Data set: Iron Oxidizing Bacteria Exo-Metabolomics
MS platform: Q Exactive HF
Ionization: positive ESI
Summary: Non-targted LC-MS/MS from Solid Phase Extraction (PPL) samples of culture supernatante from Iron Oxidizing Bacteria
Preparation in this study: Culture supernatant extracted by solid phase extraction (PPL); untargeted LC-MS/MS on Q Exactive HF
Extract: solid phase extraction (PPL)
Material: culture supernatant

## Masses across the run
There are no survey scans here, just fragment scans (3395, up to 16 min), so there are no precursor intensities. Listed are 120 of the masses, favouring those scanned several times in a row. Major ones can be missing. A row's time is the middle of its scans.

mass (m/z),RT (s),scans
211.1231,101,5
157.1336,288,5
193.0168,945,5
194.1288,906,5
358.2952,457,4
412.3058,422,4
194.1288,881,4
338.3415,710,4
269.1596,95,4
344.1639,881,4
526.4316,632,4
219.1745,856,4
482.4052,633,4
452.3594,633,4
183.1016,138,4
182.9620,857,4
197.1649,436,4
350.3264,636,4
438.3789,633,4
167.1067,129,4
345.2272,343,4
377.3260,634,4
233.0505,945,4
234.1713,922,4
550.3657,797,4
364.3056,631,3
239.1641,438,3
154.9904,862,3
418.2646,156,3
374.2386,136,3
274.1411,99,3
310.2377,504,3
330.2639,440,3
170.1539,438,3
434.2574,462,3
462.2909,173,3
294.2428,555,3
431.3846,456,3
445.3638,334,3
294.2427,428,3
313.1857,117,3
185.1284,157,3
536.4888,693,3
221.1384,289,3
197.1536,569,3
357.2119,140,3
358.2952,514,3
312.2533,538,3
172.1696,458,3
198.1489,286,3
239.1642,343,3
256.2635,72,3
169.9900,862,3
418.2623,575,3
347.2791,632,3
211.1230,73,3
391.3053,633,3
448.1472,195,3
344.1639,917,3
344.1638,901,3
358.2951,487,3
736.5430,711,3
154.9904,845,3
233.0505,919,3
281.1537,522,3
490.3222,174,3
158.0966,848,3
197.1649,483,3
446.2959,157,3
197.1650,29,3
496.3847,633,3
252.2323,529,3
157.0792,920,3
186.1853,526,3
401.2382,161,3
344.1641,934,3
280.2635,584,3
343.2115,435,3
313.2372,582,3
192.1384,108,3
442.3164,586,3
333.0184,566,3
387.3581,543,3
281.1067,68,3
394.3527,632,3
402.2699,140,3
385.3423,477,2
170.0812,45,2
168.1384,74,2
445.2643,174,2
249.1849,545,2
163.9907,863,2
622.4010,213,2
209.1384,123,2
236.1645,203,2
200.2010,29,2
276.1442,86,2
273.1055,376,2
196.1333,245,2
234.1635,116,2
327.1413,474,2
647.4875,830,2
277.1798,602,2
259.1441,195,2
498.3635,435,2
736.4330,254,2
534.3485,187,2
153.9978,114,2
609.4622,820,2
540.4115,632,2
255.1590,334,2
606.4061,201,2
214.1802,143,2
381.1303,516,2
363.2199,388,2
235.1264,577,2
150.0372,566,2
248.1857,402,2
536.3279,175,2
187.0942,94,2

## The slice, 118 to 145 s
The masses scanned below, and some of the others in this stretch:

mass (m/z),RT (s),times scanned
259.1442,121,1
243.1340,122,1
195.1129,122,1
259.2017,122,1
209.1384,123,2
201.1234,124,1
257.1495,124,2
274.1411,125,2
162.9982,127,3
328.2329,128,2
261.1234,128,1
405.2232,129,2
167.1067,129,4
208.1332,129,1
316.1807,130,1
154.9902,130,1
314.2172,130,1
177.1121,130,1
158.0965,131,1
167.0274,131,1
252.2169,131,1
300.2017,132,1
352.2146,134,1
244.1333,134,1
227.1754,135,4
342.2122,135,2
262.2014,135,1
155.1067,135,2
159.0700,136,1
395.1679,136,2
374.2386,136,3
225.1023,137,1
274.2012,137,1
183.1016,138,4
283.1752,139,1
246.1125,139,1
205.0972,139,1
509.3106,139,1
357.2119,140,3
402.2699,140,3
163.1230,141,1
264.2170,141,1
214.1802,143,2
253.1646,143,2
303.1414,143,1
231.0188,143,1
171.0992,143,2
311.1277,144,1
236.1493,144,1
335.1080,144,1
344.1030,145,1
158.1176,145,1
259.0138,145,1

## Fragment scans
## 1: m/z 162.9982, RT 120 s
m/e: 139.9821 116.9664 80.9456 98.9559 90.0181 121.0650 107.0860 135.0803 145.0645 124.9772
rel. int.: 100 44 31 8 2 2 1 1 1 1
Reads as inorganic or metal-containing ion. Estimated probability 0.80.

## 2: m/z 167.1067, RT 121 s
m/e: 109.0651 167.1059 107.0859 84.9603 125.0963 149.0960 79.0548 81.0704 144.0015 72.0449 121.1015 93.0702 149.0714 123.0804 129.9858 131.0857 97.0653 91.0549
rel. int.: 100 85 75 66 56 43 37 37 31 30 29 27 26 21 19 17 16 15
The ion is C10H15O2+. Estimated probability 0.99.
Assigned peaks: 79.0548 C6H7+ loss of C4H8O2 | 81.0704 C6H9+ loss of C4H6O2 | 91.0549 C7H7+ loss of C3H8O2 | 93.0702 C7H9+ loss of C3H6O2 | 97.0653 C6H9O+ loss of C4H6O | 107.0859 C8H11+ loss of C2H4O2 | 109.0651 C7H9O+ loss of C3H6O | 121.1015 C9H13+ loss of CH2O2 | 123.0804 C8H11O+ loss of C2H4O | 125.0963 C8H13O+ loss of C2H2O | 131.0857 C10H11+ loss of 2 H2O | 149.0960 C10H13O+ loss of H2O | 167.1059 C10H15O2+ (precursor)

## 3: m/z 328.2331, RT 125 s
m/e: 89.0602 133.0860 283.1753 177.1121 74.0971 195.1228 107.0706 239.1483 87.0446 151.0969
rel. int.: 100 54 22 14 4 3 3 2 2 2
[M+NH4]+ of C14H30O7; best candidate, uncertain: CCOCCOCCOCCOCCOCCOCCO. Estimated probability 0.62.
Structure candidates for C14H30O7 [M+NH4]+, most likely first: CCOCCOCCOCCOCCOCCOCCO (0.62) | other (0.38)
Assigned peaks: 89.0602 C4H9O2+ | 133.0860 C6H13O3+ | 177.1121 C8H17O4+ | 283.1753 C12H27O7+ loss of C2H7N

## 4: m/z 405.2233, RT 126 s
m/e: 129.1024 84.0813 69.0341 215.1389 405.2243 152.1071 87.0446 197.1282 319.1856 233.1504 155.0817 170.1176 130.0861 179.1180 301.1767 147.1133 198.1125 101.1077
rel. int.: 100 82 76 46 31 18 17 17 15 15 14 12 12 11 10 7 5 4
Ion C18H33N2O8+, likely [M+H]+ of C18H32N2O8; structure open. Estimated probability 0.98.
Assigned peaks: 69.0341 C4H5O+ | 84.0813 C5H10N+ | 87.0446 C4H7O2+ | 129.1024 C6H13N2O+ | 130.0861 C6H12NO2+ | 147.1133 C6H15N2O2+ | 152.1071 C9H14NO+ | 155.0817 C7H11N2O2+ | 170.1176 C9H16NO2+ | 179.1180 C10H15N2O+ | 197.1282 C10H17N2O2+ | 198.1125 C10H16NO3+ | 215.1389 C10H19N2O3+ | 233.1504 C10H21N2O4+ | 301.1767 C14H25N2O5+ | 405.2243 C18H33N2O8+ (precursor)

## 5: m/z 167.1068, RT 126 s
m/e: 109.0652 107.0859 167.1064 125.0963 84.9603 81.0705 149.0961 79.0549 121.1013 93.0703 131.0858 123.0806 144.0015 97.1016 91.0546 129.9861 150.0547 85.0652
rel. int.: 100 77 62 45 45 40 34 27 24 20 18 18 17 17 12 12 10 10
The ion is C10H15O2+. Estimated probability 1.00.
Assigned peaks: 79.0549 C6H7+ loss of C4H8O2 | 81.0705 C6H9+ loss of C4H6O2 | 85.0652 C5H9O+ loss of C5H6O | 91.0546 C7H7+ loss of C3H8O2 | 93.0703 C7H9+ loss of C3H6O2 | 97.1016 C7H13+ loss of C3H2O2 | 107.0859 C8H11+ loss of C2H4O2 | 109.0652 C7H9O+ loss of C3H6O | 121.1013 C9H13+ loss of CH2O2 | 123.0806 C8H11O+ loss of C2H4O | 125.0963 C8H13O+ loss of C2H2O | 131.0858 C10H11+ loss of 2 H2O | 149.0961 C10H13O+ loss of H2O | 167.1064 C10H15O2+ (precursor)

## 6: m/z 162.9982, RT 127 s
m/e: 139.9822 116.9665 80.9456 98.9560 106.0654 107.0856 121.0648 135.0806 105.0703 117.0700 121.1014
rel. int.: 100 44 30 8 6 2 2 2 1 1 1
Reads as inorganic or metal-containing ion. Estimated probability 0.80.

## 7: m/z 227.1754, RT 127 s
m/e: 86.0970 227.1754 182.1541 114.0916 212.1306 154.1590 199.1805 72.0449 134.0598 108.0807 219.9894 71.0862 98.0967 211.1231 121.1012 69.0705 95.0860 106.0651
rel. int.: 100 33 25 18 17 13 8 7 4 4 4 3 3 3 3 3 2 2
The ion is C12H23N2O2+. Estimated probability 1.00.
Assigned peaks: 72.0449 C3H6NO+ | 86.0970 C5H12N+ | 114.0916 C6H12NO+ | 154.1590 C10H20N+ loss of C2H3NO2 | 182.1541 C11H20NO+ loss of CH3NO | 199.1805 C11H23N2O+ loss of CO | 227.1754 C12H23N2O2+ (precursor)

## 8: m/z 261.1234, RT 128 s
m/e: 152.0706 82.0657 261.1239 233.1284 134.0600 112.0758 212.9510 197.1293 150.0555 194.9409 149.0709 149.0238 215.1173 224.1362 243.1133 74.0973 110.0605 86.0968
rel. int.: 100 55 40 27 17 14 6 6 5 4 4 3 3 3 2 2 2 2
The ion is C14H17N2O3+. Estimated probability 0.99.
Assigned peaks: 82.0657 C5H8N+ | 112.0758 C6H10NO+ | 134.0600 C8H8NO+ | 150.0555 C8H8NO2+ | 152.0706 C8H10NO2+ | 233.1284 C13H17N2O2+ loss of CO | 261.1239 C14H17N2O3+ (precursor)

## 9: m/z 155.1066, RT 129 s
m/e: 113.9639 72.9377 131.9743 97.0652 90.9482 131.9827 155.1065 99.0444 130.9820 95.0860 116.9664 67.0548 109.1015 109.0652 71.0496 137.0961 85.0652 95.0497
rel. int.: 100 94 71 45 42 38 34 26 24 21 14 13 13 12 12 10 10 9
Ion C9H15O2+, likely [M+H]+ of C9H14O2; structure open. Much of the strong signal is not assigned to this ion.

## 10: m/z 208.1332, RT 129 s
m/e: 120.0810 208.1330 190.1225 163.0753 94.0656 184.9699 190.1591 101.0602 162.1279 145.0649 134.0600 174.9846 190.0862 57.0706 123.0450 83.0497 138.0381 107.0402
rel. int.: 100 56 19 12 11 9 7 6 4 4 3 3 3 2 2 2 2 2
The ion is C12H18NO2+. Estimated probability 0.97.
Assigned peaks: 94.0656 C6H8N+ | 101.0602 C5H9O2+ | 120.0810 C8H10N+ loss of C4H8O2 | 162.1279 C11H16N+ loss of CH2O2 | 163.0753 C10H11O2+ loss of C2H7N | 190.1225 C12H16NO+ loss of H2O | 208.1330 C12H18NO2+ (precursor)

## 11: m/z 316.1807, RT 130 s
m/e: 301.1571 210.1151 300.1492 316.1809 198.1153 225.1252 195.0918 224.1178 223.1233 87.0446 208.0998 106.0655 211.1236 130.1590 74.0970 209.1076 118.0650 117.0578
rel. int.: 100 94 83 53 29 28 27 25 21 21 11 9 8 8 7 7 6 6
Best ion formula, uncertain: C21H22N3+.

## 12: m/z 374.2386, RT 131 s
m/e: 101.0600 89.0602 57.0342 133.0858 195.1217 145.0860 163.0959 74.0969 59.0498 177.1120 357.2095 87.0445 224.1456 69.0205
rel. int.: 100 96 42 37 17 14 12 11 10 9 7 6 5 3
Tentatively 1,3-bis[2-[2-(2-hydroxyethoxy)ethoxy]ethoxy]propan-2-ol, OCCOCCOCCOCC(O)COCCOCCOCCO or a related isomer (C15H32O9, [M+NH4]+). Estimated probability 0.50.
Structure candidates for C15H32O9 [M+NH4]+, most likely first: 1,3-bis[2-[2-(2-hydroxyethoxy)ethoxy]ethoxy]propan-2-ol, OCCOCCOCCOCC(O)COCCOCCOCCO (0.32) | OCCOCCOCC(COCCOCCO)OCCOCCO (0.07) | OCCOCCOCCOCCOCCOCCOCC(O)CO (0.04) | other (0.57)
Assigned peaks: 57.0342 C3H5O+ | 59.0498 C3H7O+ | 87.0445 C4H7O2+ | 89.0602 C4H9O2+ | 101.0600 C5H9O2+ | 133.0858 C6H13O3+ | 145.0860 C7H13O3+ | 177.1120 C8H17O4+

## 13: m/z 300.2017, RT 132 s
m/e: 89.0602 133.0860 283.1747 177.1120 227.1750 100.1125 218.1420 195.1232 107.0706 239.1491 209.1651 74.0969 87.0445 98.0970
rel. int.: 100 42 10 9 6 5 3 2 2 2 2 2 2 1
Best structure, with high confidence: Hexaethylene glycol, OCCOCCOCCOCCOCCOCCO (C12H26O7, [M+NH4]+). Estimated probability 0.93. Likely class: Organooxygen compounds.
Structure candidates for C12H26O7 [M+NH4]+, most likely first: Hexaethylene glycol, OCCOCCOCCOCCOCCOCCO (0.93) | other (0.07)
Assigned peaks: 89.0602 C4H9O2+ | 133.0860 C6H13O3+

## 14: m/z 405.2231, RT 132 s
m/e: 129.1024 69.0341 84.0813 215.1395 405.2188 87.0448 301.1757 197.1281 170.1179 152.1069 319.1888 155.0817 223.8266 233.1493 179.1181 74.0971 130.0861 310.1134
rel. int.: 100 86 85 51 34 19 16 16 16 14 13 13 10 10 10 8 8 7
Ion C18H33N2O8+, likely [M+H]+ of C18H32N2O8; structure open. Estimated probability 0.98.
Assigned peaks: 69.0341 C4H5O+ | 74.0971 C4H12N+ | 84.0813 C5H10N+ | 87.0448 C4H7O2+ | 129.1024 C6H13N2O+ | 130.0861 C6H12NO2+ | 152.1069 C9H14NO+ | 155.0817 C7H11N2O2+ | 170.1179 C9H16NO2+ | 179.1181 C10H15N2O+ | 197.1281 C10H17N2O2+ | 215.1395 C10H19N2O3+ | 233.1493 C10H21N2O4+ | 301.1757 C14H25N2O5+

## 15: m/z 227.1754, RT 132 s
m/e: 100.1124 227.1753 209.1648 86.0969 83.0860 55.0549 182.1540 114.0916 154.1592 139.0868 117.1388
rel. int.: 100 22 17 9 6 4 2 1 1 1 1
The ion is C12H23N2O2+. Estimated probability 1.00.
Assigned peaks: 55.0549 C4H7+ | 83.0860 C6H11+ | 86.0969 C5H12N+ | 100.1124 C6H14N+ | 209.1648 C12H21N2O+ loss of H2O | 227.1753 C12H23N2O2+ (precursor)

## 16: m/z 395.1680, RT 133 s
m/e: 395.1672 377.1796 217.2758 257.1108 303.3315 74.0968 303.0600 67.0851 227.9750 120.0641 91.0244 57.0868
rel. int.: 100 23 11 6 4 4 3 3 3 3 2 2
Appears at about the same time as scan 12, and together they fit one molecule, C15H32O9, as [M+NH4]+ there and [M+K]+ here. So this ion is probably C15H32KO9+.

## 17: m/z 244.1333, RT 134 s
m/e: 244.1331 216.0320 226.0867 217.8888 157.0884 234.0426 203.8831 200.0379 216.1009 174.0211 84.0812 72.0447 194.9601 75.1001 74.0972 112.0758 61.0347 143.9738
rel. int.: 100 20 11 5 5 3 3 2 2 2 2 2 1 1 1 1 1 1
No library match. Formula: undetermined. Small ions: 112.0758 C6H10NO+, 84.0812 C5H10N+, 72.0447 C3H6NO+.

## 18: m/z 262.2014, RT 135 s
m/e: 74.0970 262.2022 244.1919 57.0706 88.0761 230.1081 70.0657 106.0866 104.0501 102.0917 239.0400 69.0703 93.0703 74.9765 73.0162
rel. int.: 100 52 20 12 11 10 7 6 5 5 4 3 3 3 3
The ion is C13H28NO4+. Possibly formed in the source. Estimated probability 0.93.
Assigned peaks: 57.0706 C4H9+ | 70.0657 C4H8N+ | 74.0970 C4H12N+ | 88.0761 C4H10NO+ | 102.0917 C5H12NO+ | 104.0501 C7H6N+ | 106.0866 C4H12NO2+ | 244.1919 C13H26NO3+ loss of H2O | 262.2022 C13H28NO4+ (precursor)

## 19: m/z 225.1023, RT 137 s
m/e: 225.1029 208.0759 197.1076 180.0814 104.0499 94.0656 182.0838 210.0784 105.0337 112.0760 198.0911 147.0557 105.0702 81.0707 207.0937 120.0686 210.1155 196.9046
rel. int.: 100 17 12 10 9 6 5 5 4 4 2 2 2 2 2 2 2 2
The ion is C14H13N2O+. Estimated probability 0.99.
Assigned peaks: 81.0707 C6H9+ | 94.0656 C6H8N+ | 104.0499 C7H6N+ | 105.0337 C7H5O+ | 105.0702 C8H9+ | 120.0686 C7H8N2+• | 147.0557 C8H7N2O+ loss of C6H6 | 180.0814 C13H10N+ loss of CH3NO | 182.0838 C12H10N2+• | 197.1076 C13H13N2+ loss of CO | 198.0911 C13H12NO+ loss of HCN | 208.0759 C14H10NO+ loss of NH3 | 225.1029 C14H13N2O+ (precursor)

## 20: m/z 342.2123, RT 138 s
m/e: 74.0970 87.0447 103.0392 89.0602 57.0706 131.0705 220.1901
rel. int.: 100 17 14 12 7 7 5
Best ion formula, uncertain: C14H32NO8+. Estimated probability 0.60.
Assigned peaks: 57.0706 C4H9+ | 87.0447 C4H7O2+ | 89.0602 C4H9O2+ | 103.0392 C4H7O3+ | 131.0705 C6H11O3+

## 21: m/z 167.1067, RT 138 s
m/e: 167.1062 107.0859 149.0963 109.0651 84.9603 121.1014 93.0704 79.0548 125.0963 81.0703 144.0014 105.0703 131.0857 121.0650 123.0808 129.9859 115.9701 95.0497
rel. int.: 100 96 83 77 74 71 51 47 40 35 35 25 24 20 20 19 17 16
The ion is C10H15O2+. Estimated probability 1.00.
Assigned peaks: 79.0548 C6H7+ loss of C4H8O2 | 81.0703 C6H9+ loss of C4H6O2 | 93.0704 C7H9+ loss of C3H6O2 | 95.0497 C6H7O+ loss of C4H8O | 105.0703 C8H9+ loss of C2H6O2 | 107.0859 C8H11+ loss of C2H4O2 | 109.0651 C7H9O+ loss of C3H6O | 121.0650 C8H9O+ loss of C2H6O | 121.1014 C9H13+ loss of CH2O2 | 123.0808 C8H11O+ loss of C2H4O | 125.0963 C8H13O+ loss of C2H2O | 131.0857 C10H11+ loss of 2 H2O | 149.0963 C10H13O+ loss of H2O | 167.1062 C10H15O2+ (precursor)

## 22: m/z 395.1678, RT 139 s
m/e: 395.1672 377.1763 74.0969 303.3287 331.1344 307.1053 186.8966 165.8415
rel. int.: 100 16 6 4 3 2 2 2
Comes out with scan 12, and the two masses fit one molecule, C15H32O9, as [M+NH4]+ there and [M+K]+ here. So this ion is probably C15H32KO9+.

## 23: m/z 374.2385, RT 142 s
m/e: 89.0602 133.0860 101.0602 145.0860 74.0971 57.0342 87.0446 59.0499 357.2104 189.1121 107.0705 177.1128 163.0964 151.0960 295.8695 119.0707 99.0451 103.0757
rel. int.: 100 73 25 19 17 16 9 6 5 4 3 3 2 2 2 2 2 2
Tentatively 1,3-bis[2-[2-(2-hydroxyethoxy)ethoxy]ethoxy]propan-2-ol, OCCOCCOCCOCC(O)COCCOCCOCCO or a related isomer (C15H32O9, [M+NH4]+). Estimated probability 0.50.
Structure candidates for C15H32O9 [M+NH4]+, most likely first: 1,3-bis[2-[2-(2-hydroxyethoxy)ethoxy]ethoxy]propan-2-ol, OCCOCCOCCOCC(O)COCCOCCOCCO (0.32) | OCCOCCOCC(COCCOCCO)OCCOCCO (0.07) | OCCOCCOCCOCCOCCOCCOCC(O)CO (0.04) | other (0.57)
Assigned peaks: 57.0342 C3H5O+ | 59.0499 C3H7O+ | 87.0446 C4H7O2+ | 89.0602 C4H9O2+ | 101.0602 C5H9O2+ | 133.0860 C6H13O3+ | 145.0860 C7H13O3+ | 189.1121 C9H17O4+

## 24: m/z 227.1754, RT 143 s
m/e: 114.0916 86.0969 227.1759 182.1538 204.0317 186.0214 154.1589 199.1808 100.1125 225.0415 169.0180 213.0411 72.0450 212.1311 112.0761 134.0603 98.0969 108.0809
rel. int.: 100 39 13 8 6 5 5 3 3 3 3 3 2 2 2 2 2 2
The ion is C12H23N2O2+. Estimated probability 0.99.
Assigned peaks: 86.0969 C5H12N+ | 114.0916 C6H12NO+ | 154.1589 C10H20N+ loss of C2H3NO2 | 182.1538 C11H20NO+ loss of CH3NO | 227.1759 C12H23N2O2+ (precursor)

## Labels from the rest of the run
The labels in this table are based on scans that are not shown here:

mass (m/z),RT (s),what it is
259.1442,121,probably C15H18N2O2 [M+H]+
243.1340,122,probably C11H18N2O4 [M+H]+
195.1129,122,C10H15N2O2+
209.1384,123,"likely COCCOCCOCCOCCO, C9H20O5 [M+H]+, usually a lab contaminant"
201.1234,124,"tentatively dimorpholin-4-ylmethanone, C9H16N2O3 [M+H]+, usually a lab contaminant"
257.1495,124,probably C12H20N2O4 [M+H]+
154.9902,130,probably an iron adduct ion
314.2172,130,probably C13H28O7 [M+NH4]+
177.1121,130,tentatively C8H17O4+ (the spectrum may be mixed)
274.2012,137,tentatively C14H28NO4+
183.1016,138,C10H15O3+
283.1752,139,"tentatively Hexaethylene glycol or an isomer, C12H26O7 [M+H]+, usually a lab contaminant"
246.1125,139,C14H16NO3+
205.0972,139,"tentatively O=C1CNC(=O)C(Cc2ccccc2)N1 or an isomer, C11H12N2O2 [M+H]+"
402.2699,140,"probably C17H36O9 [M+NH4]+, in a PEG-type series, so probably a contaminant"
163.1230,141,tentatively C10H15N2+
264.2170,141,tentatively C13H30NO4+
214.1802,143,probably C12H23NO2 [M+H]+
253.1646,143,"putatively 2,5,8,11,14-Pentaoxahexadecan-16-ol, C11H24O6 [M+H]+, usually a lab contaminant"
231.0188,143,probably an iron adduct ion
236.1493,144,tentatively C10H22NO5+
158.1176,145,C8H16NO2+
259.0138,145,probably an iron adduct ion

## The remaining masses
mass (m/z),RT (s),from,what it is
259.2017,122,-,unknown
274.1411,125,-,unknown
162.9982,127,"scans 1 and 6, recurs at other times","probably an inorganic or metal-containing ion (perhaps background, or a peak's tail)"
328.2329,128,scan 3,"tentatively CCOCCOCCOCCOCCOCCOCCO, C14H30O7 [M+NH4]+, usually a lab contaminant"
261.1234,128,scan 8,C14H17N2O3+
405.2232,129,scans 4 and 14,probably C18H32N2O8 [M+H]+
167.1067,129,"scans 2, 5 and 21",C10H15O2+
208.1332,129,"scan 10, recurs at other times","C12H18NO2+ (perhaps background, or a peak's tail)"
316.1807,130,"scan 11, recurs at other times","tentatively C21H22N3+ (perhaps background, or a peak's tail)"
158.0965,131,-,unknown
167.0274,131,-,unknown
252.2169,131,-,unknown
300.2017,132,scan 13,"Hexaethylene glycol, C12H26O7 [M+NH4]+, usually a lab contaminant"
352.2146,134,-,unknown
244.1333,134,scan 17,unknown
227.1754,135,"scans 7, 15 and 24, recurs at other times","C12H23N2O2+ (perhaps background, or a peak's tail)"
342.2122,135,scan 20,tentatively C14H32NO8+
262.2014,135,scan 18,C13H28NO4+
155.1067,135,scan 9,probably C9H14O2 [M+H]+ (the spectrum may be mixed)
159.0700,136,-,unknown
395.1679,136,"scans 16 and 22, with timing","probably [M+K]+ of the molecule that gives 374.2386 (C15H32O9), usually a lab contaminant"
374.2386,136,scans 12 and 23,"tentatively 1,3-bis[2-[2-(2-hydroxyethoxy)ethoxy]ethoxy]propan-2-ol or an isomer, C15H32O9 [M+NH4]+, usually a lab contaminant"
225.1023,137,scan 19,C14H13N2O+
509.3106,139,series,"likely a PEG-type polymer or detergent, one of a series 44.026 Da apart in neutral mass"
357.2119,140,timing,"probably [M+H]+ of the molecule that gives 374.2386 (C15H32O9), usually a lab contaminant"
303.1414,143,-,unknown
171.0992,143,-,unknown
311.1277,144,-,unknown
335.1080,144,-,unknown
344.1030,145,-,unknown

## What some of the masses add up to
- At 136 s, 3 masses probably come from one molecule, tentatively 1,3-bis[2-[2-(2-hydroxyethoxy)ethoxy]ethoxy]propan-2-ol or an isomer (C15H32O9), usually a lab contaminant: 374.2386 [M+NH4]+, 357.2119 [M+H]+ and 395.1679 [M+K]+.